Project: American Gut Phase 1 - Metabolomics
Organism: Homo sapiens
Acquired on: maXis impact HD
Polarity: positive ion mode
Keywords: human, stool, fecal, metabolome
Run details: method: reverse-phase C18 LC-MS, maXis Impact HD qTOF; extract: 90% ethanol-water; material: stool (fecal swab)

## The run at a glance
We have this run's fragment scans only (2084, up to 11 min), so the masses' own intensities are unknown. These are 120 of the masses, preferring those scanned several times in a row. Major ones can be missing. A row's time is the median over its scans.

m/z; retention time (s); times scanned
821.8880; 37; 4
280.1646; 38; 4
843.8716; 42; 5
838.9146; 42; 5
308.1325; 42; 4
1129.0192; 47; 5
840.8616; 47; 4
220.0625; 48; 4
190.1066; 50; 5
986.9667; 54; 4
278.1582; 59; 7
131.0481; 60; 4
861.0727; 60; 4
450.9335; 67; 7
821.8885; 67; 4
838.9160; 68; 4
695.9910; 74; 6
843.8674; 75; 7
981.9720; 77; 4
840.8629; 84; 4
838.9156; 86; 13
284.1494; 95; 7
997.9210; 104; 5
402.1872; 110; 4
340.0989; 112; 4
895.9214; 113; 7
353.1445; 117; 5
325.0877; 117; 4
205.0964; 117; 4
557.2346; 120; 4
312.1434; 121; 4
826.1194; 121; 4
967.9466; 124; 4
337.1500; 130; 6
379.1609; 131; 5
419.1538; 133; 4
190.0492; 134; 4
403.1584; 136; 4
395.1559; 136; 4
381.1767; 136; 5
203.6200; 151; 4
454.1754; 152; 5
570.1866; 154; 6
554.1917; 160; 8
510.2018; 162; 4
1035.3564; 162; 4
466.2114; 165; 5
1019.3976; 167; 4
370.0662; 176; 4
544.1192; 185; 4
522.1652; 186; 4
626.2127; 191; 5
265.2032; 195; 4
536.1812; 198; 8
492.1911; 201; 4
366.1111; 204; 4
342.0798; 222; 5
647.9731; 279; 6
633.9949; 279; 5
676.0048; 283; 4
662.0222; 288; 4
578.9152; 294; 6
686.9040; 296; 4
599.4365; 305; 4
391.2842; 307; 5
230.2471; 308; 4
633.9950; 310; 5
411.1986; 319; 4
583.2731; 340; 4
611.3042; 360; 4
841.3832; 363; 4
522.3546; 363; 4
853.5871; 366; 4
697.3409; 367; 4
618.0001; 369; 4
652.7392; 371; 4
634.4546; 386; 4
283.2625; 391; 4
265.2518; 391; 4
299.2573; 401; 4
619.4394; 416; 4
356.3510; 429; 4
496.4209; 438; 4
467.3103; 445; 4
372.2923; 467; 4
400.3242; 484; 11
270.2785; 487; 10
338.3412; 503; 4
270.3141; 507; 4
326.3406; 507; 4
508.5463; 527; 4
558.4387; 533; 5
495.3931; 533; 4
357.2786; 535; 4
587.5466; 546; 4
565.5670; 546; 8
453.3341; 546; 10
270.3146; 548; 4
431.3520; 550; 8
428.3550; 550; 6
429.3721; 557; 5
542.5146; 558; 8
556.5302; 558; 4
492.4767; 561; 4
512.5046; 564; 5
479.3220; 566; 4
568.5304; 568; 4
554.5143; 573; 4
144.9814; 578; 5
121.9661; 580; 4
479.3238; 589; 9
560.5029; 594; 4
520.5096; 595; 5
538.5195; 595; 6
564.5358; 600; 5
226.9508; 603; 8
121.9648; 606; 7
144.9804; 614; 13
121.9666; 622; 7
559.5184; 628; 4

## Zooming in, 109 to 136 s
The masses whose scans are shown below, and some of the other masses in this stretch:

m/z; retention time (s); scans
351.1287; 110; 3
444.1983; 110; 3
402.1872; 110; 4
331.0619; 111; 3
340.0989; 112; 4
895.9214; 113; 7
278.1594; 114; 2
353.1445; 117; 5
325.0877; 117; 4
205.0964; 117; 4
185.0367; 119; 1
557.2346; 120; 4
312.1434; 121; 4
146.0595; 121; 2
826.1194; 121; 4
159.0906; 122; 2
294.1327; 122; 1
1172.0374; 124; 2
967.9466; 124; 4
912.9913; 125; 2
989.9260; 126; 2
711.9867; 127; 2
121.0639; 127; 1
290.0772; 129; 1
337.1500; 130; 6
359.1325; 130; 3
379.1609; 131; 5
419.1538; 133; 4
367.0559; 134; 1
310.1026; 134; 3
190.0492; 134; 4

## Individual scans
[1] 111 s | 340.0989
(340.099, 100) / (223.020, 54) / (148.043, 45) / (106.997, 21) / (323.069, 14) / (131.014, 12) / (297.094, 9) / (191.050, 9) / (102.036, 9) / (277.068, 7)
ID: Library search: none. Candidate ion formulas, none certain: C11H22N3O5S2+, score 0.41. Mass differences fit NH3 to 323.069.

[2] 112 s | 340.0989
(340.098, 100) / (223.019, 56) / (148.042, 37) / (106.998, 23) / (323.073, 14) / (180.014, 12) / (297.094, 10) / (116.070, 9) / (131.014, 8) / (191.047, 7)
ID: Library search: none. Candidate ion formulas, none certain: C11H22N3O5S2+, score 0.45. By mass alone: 116.070 C5H10NO2+.

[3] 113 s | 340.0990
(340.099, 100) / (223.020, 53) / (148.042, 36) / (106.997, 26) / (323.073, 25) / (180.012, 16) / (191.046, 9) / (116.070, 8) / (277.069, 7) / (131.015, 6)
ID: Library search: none. Candidate ion formulas, none certain: C11H22N3O5S2+, score 0.51. The first would be C11H21N3O5S2 as [M+H]+. Assuming C11H22N3O5S2+: peaks explained: 323.073 C11H19N2O5S2+, 223.020 C6H11N2O3S2+, 191.046 C6H11N2O3S+, 148.042 C5H10NO2S+, 131.015 C5H7O2S+, 116.070 C5H10NO2+.

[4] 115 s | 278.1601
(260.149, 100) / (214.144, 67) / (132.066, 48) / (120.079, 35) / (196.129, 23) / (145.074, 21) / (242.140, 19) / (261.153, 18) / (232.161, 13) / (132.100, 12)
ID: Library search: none. No confident formula. Mass differences fit H2O to 260.149, CH2O2 + H2O to 214.144.

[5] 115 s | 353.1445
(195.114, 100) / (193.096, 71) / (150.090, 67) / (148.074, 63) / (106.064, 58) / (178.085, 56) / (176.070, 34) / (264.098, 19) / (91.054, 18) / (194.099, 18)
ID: Likely formula C15H20N4O6 ([M+H]+, ion C15H21N4O6+).
Fragment ions: 193.096 C10H13N2O2+; 178.085 C10H12NO2+; 176.070 C10H10NO2+; 150.090 C9H12NO+; 106.064 C7H8N+; 91.054 C7H7+

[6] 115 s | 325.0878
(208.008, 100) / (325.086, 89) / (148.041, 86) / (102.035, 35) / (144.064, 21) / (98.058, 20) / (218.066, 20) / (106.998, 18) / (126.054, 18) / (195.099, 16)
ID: Likely formula C11H20N2O5S2 ([M+H]+, ion C11H21N2O5S2+).
Fragment ions: 325.086 C11H21N2O5S2+ (precursor); 218.066 C9H16NOS2+; 208.008 C6H10NO3S2+; 148.041 C5H10NO2S+; 126.054 C6H8NO2+; 106.998 C3H7S2+
Structure candidates for C11H20N2O5S2 [M+H]+, most likely first: CC(C)(SSC(C)(C)C(NC=O)C(=O)O)C(N)C(=O)O (in silico) (0.13); something else (0.87)

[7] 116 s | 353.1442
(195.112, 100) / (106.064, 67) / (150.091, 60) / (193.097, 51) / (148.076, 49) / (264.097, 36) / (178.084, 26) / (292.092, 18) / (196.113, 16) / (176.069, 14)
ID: Likely formula C15H20N4O6 ([M+H]+, ion C15H21N4O6+).
Fragment ions: 292.092 C13H14N3O5+ (C2H7NO lost); 264.097 C12H14N3O4+ (C3H7NO2 lost); 195.112 C10H15N2O2+; 193.097 C10H13N2O2+; 178.084 C8H10N4O+•; 176.069 C10H10NO2+; 150.091 C9H12NO+; 148.076 C9H10NO+; 106.064 C7H8N+

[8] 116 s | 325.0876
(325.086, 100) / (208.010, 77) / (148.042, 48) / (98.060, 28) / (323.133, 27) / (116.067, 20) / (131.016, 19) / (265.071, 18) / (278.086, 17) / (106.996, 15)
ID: Best ion formula, uncertain: C11H21N2O5S2+. This scan alone may not settle the call.
Fragment ions: 325.086 C11H21N2O5S2+ (precursor); 208.010 C9H8N2S2+•; 148.042 C5H10NO2S+; 131.016 C5H7O2S+; 106.996 C2H3O5+; 98.060 C5H8NO+

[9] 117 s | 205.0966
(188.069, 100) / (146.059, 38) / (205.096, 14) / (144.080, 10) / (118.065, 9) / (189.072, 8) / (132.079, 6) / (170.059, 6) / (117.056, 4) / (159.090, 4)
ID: Level 2: Tryptophan | C11H12N2O2 | [M+H]+ | NC(Cc1c[nH]c2ccccc12)C(=O)O The isomer O=C(O)CNCc1c[nH]c2ccccc12 fits about as well. (Indoles and derivatives).
Fragment ions: 205.096 C11H13N2O2+ (precursor); 188.069 C11H10NO2+ (NH3 lost); 170.059 C11H8NO+ (H2O + NH3 lost); 146.059 C9H8NO+ (C2H5NO lost); 144.080 C10H10N+ (CH3NO2 lost); 132.079 C9H10N+ (C2H3NO2 lost); 118.065 C8H8N+ (C3H5NO2 lost)

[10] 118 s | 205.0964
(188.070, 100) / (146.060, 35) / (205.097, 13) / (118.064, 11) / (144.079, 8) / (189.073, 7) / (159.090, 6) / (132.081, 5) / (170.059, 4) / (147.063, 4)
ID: Tryptophan, C11H12N2O2, [M+H]+, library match (level 2). SMILES NC(Cc1c[nH]c2ccccc12)C(=O)O Alternative with the same formula: O=C(O)CNCc1c[nH]c2ccccc12. Class: Indoles and derivatives.
Fragment ions: 205.097 C11H13N2O2+ (precursor); 188.070 C11H10NO2+ (NH3 lost); 170.059 C11H8NO+ (H2O + NH3 lost); 159.090 C10H11N2+ (CH2O2 lost); 146.060 C9H8NO+ (C2H5NO lost); 144.079 C10H10N+ (CH3NO2 lost); 132.081 C9H10N+ (C2H3NO2 lost); 118.064 C8H8N+ (C3H5NO2 lost)

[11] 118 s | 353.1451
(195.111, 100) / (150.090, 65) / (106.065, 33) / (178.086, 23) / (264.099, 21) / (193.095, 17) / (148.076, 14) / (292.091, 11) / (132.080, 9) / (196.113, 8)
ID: Likely formula C15H20N4O6 ([M+H]+, ion C15H21N4O6+).
Fragment ions: 292.091 C13H14N3O5+ (C2H7NO lost); 195.111 C10H15N2O2+; 178.086 C10H12NO2+; 150.090 C9H12NO+; 148.076 C9H10NO+; 132.080 C9H10N+; 106.065 C7H8N+

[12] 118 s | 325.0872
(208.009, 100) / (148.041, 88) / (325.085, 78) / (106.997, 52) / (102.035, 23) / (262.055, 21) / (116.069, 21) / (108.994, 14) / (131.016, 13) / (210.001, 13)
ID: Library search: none. No confident formula.

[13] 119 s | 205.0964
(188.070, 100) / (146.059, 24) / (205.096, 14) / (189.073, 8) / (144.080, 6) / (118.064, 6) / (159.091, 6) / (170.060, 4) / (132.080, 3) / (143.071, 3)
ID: C11H12N2O2, seen as [M+H]+. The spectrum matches Tryptophan, C(N)(Cc1c[nH]c2ccccc12)C(=O)O (MSI level 2). Alternative with the same formula: O=C(O)CNCc1c[nH]c2ccccc12. Compound class: Organoheterocyclic compounds > Indoles and derivatives.
Fragment ions: 205.096 C11H13N2O2+ (precursor); 188.070 C11H10NO2+ (NH3 lost); 170.060 C11H8NO+ (H2O + NH3 lost); 159.091 C10H11N2+ (CH2O2 lost); 146.059 C9H8NO+ (C2H5NO lost); 144.080 C10H10N+ (CH3NO2 lost); 132.080 C9H10N+ (C2H3NO2 lost); 118.064 C8H8N+ (C3H5NO2 lost)

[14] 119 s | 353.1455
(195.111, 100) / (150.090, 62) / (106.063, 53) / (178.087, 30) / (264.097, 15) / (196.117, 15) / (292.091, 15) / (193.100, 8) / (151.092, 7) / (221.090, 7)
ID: Likely formula C15H20N4O6 ([M+H]+, ion C15H21N4O6+).
Fragment ions: 292.091 C13H14N3O5+ (C2H7NO lost); 264.097 C12H14N3O4+ (C3H7NO2 lost); 221.090 C11H13N2O3+; 195.111 C10H15N2O2+; 150.090 C9H12NO+

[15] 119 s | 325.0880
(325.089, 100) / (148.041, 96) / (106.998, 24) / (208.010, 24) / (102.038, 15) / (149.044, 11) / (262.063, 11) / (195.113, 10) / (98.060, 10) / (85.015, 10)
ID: Best ion formula, uncertain: C11H21N2O5S2+. This scan alone may not settle the call.
Fragment ions: 325.089 C11H21N2O5S2+ (precursor); 208.010 C9H8N2S2+•; 148.041 C5H10NO2S+; 106.998 C3H7S2+; 98.060 C5H8NO+

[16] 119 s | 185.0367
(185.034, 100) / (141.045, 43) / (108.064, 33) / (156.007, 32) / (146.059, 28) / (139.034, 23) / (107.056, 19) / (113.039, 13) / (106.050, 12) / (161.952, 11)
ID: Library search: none. No confident formula. By mass alone: 106.050 C3H8NO3+.

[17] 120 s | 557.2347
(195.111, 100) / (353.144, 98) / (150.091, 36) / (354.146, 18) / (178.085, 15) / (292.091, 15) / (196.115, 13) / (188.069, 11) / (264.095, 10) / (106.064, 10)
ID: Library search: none. No confident formula. By mass alone: 150.091 C9H12NO+, 106.064 C7H8N+.

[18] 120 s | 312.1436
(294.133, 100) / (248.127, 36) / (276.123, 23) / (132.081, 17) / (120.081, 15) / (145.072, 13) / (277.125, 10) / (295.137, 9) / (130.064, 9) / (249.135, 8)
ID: Likely formula C15H21NO6 ([M+H]+, ion C15H22NO6+).
Fragment ions: 294.133 C15H20NO5+ (H2O lost); 276.123 C15H18NO4+ (2 H2O lost); 248.127 C14H18NO3+ (CH2O2 + H2O lost); 132.081 C9H10N+; 130.064 C9H8N+; 120.081 C8H10N+
Structure candidates for C15H21NO6 [M+H]+, most likely first: CC1OC(O)(CNC(Cc2ccccc2)C(=O)O)C(O)C1O (in silico) (0.13); something else (0.87)

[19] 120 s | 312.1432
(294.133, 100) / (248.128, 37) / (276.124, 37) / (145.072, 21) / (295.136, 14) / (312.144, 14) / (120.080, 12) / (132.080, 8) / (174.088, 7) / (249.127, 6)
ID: Likely formula C15H21NO6 ([M+H]+, ion C15H22NO6+).
Fragment ions: 312.144 C15H22NO6+ (precursor); 294.133 C15H20NO5+ (H2O lost); 248.128 C14H18NO3+ (CH2O2 + H2O lost); 132.080 C9H10N+; 120.080 C8H10N+
Structure candidates for C15H21NO6 [M+H]+, most likely first: CC1OC(O)(CNC(Cc2ccccc2)C(=O)O)C(O)C1O (in silico) (0.13); something else (0.87)

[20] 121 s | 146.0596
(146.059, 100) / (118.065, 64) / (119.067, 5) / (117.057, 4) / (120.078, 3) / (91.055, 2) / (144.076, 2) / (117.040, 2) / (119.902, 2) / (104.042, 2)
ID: Composition C9H8NO+; not identified further. This scan alone may not settle the call.
Fragment ions: 146.059 C9H8NO+ (precursor); 118.065 C8H8N+ (CO lost)

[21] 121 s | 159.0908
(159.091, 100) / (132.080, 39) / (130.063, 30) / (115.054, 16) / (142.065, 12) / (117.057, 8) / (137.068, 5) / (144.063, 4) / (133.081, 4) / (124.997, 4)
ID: Likely formula C10H10N2 ([M+H]+, ion C10H11N2+). This scan alone may not settle the call.
Fragment ions: 159.091 C10H11N2+ (precursor); 142.065 C10H8N+ (NH3 lost); 132.080 C9H10N+ (HCN lost); 117.057 C8H7N+•; 115.054 C9H7+ (CH4N2 lost)

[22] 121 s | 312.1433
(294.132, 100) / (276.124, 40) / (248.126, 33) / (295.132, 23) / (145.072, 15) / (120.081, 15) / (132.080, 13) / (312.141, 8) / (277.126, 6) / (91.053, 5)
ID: Likely formula C15H21NO6 ([M+H]+, ion C15H22NO6+).
Fragment ions: 312.141 C15H22NO6+ (precursor); 294.132 C15H20NO5+ (H2O lost); 248.126 C14H18NO3+ (CH2O2 + H2O lost); 132.080 C9H10N+; 120.081 C8H10N+; 91.053 C7H7+
Structure candidates for C15H21NO6 [M+H]+, most likely first: CC1OC(O)(CNC(Cc2ccccc2)C(=O)O)C(O)C1O (in silico) (0.13); something else (0.87)

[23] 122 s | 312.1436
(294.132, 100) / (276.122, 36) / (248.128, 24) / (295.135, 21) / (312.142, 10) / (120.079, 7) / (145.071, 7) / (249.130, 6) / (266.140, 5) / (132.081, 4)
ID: Likely formula C15H21NO6 ([M+H]+, ion C15H22NO6+).
Fragment ions: 312.142 C15H22NO6+ (precursor); 294.132 C15H20NO5+ (H2O lost); 276.122 C15H18NO4+ (2 H2O lost); 248.128 C14H18NO3+ (CH2O2 + H2O lost)
Structure candidates for C15H21NO6 [M+H]+, most likely first: CC1OC(O)(CNC(Cc2ccccc2)C(=O)O)C(O)C1O (in silico) (0.14); CC1OC(O)C(NC(Cc2ccccc2)C(=O)O)C(O)C1O (in silico) (0.03); something else (0.83)

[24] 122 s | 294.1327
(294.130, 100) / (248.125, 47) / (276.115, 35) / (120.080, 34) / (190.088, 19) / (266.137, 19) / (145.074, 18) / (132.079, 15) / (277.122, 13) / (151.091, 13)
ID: Elutes with scan 18, and together they fit one molecule, C15H21NO6, as [M+H]+ there and [M+H-H2O]+ here. The ion is then C15H20NO5+.

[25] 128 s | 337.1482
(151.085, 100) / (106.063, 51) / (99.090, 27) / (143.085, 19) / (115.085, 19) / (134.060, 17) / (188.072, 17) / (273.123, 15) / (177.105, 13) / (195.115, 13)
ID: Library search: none. No confident formula. By mass alone: 143.085 C11H11+, 99.090 C5H11N2+.

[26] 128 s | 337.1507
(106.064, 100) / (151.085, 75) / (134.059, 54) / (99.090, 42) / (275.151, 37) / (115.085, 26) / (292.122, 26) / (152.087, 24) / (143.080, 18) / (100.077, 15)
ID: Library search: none. No confident formula. By mass alone: 106.064 C7H8N+.

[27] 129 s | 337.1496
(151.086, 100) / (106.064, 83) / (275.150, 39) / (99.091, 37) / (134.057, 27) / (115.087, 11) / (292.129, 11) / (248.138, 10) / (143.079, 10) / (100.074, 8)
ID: Best ion formula, uncertain: C15H21N4O5+.
Fragment ions: 292.129 C14H18N3O4+ (CH3NO lost); 275.150 C14H19N4O2+ (CH2O3 lost); 248.138 C13H18N3O2+ (C2H3NO3 lost); 151.086 C8H11N2O+; 106.064 C7H8N+; 100.074 C5H10NO+; 99.091 C5H11N2+

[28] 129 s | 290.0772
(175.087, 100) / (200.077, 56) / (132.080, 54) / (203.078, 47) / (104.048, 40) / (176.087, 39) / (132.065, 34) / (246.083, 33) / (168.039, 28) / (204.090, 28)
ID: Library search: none. Candidate ion formulas, none certain: C13H12N3O5+, score 0.23. By mass alone: 168.039 C6H6N3O3+, 132.080 C9H10N+, 132.065 C5H10NO3+.

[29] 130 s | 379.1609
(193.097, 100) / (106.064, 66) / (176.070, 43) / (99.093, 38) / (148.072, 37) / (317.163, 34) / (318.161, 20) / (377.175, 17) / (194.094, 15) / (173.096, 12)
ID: Best ion formula, uncertain: C17H23N4O6+. This scan alone may not settle the call.

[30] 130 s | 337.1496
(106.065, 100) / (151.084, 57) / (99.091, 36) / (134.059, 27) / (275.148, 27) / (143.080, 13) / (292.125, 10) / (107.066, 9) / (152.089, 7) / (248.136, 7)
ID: Best ion formula, uncertain: C15H21N4O5+.
Fragment ions: 275.148 C14H19N4O2+ (CH2O3 lost); 143.080 C6H11N2O2+; 134.059 C8H8NO+; 106.065 C7H8N+; 99.091 C5H11N2+

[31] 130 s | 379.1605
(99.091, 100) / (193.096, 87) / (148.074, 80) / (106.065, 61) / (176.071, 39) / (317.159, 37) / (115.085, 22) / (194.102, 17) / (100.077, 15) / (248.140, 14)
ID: Best ion formula, uncertain: C17H23N4O6+.
Fragment ions: 317.159 C16H21N4O3+ (CH2O3 lost); 248.140 C15H20O3+•; 193.096 C10H13N2O2+; 176.071 C10H10NO2+; 148.074 C9H10NO+; 106.065 C7H8N+; 99.091 C5H11N2+

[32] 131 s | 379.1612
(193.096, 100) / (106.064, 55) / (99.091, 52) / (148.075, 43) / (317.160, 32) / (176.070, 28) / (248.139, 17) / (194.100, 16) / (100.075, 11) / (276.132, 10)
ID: Best ion formula, uncertain: C17H23N4O6+.
Fragment ions: 317.160 C16H21N4O3+ (CH2O3 lost); 276.132 C14H18N3O3+; 248.139 C13H18N3O2+; 193.096 C10H13N2O2+; 176.070 C10H10NO2+; 148.075 C9H10NO+; 106.064 C7H8N+; 100.075 C5H10NO+; 99.091 C5H11N2+

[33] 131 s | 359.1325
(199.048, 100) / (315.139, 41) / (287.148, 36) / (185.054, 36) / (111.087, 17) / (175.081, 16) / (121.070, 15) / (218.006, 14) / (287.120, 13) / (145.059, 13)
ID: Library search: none. No confident formula. By mass alone: 145.059 C5H9N2O3+.

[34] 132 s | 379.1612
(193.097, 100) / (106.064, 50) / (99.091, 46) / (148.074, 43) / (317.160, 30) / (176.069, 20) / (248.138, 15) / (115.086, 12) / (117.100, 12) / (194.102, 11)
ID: Best ion formula, uncertain: C17H23N4O6+.
Fragment ions: 317.160 C16H21N4O3+ (CH2O3 lost); 248.138 C13H18N3O2+; 193.097 C10H13N2O2+; 176.069 C10H10NO2+; 115.086 C5H11N2O+; 106.064 C7H8N+; 99.091 C5H11N2+

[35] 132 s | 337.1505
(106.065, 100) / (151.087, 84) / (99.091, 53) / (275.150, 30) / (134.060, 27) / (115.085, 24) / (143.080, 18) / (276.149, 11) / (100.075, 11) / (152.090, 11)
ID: Best ion formula, uncertain: C15H21N4O5+.
Fragment ions: 275.150 C14H19N4O2+ (CH2O3 lost); 151.087 C8H11N2O+; 143.080 C6H11N2O2+; 134.060 C8H8NO+; 115.085 C5H11N2O+; 106.065 C7H8N+; 100.075 C5H10NO+; 99.091 C5H11N2+

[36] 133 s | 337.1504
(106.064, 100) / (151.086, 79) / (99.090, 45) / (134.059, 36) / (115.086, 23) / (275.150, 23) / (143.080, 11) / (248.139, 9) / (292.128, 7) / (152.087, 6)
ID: Best ion formula, uncertain: C15H21N4O5+.
Fragment ions: 292.128 C14H18N3O4+ (CH3NO lost); 275.150 C14H19N4O2+ (CH2O3 lost); 248.139 C13H18N3O2+ (C2H3NO3 lost); 151.086 C8H11N2O+; 143.080 C6H11N2O2+; 134.059 C8H8NO+; 115.086 C5H11N2O+; 106.064 C7H8N+

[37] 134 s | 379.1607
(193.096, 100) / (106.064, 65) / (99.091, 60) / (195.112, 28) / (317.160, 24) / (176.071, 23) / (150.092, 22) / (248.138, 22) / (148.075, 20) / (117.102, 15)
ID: Best ion formula, uncertain: C17H23N4O6+.
Fragment ions: 317.160 C16H21N4O3+ (CH2O3 lost); 248.138 C13H18N3O2+; 195.112 C10H15N2O2+; 193.096 C10H13N2O2+; 150.092 C9H12NO+; 148.075 C9H10NO+; 117.102 C5H13N2O+; 106.064 C7H8N+; 99.091 C5H11N2+

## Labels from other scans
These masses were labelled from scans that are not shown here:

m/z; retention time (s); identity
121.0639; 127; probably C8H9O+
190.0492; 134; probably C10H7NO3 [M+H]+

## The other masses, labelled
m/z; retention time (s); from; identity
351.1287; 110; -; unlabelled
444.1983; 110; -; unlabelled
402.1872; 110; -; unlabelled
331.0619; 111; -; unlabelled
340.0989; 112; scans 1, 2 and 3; unlabelled
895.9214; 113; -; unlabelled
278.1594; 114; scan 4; unlabelled
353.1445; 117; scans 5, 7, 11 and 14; probably C15H20N4O6 [M+H]+
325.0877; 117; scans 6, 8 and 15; probably C11H20N2O5S2 [M+H]+
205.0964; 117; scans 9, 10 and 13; putatively Tryptophan or an isomer, C11H12N2O2 [M+H]+
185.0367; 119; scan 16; unlabelled
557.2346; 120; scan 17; unlabelled
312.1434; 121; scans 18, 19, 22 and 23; probably C15H21NO6 [M+H]+
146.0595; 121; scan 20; probably C9H8NO+
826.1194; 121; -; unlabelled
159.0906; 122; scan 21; probably C10H10N2 [M+H]+
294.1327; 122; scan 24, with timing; probably [M+H-H2O]+ of the molecule that gives 312.1434 (C15H21NO6)
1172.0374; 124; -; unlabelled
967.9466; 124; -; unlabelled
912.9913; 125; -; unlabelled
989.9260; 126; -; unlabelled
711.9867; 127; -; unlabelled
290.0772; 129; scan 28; unlabelled
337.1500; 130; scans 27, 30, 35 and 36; tentatively C15H21N4O5+
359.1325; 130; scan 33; unlabelled
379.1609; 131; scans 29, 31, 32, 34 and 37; tentatively C17H23N4O6+
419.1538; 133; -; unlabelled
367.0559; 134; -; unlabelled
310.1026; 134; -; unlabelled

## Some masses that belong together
- At 121 s, 2 masses probably come from one molecule, C15H21NO6: 312.1434 [M+H]+ and 294.1327 [M+H-H2O]+.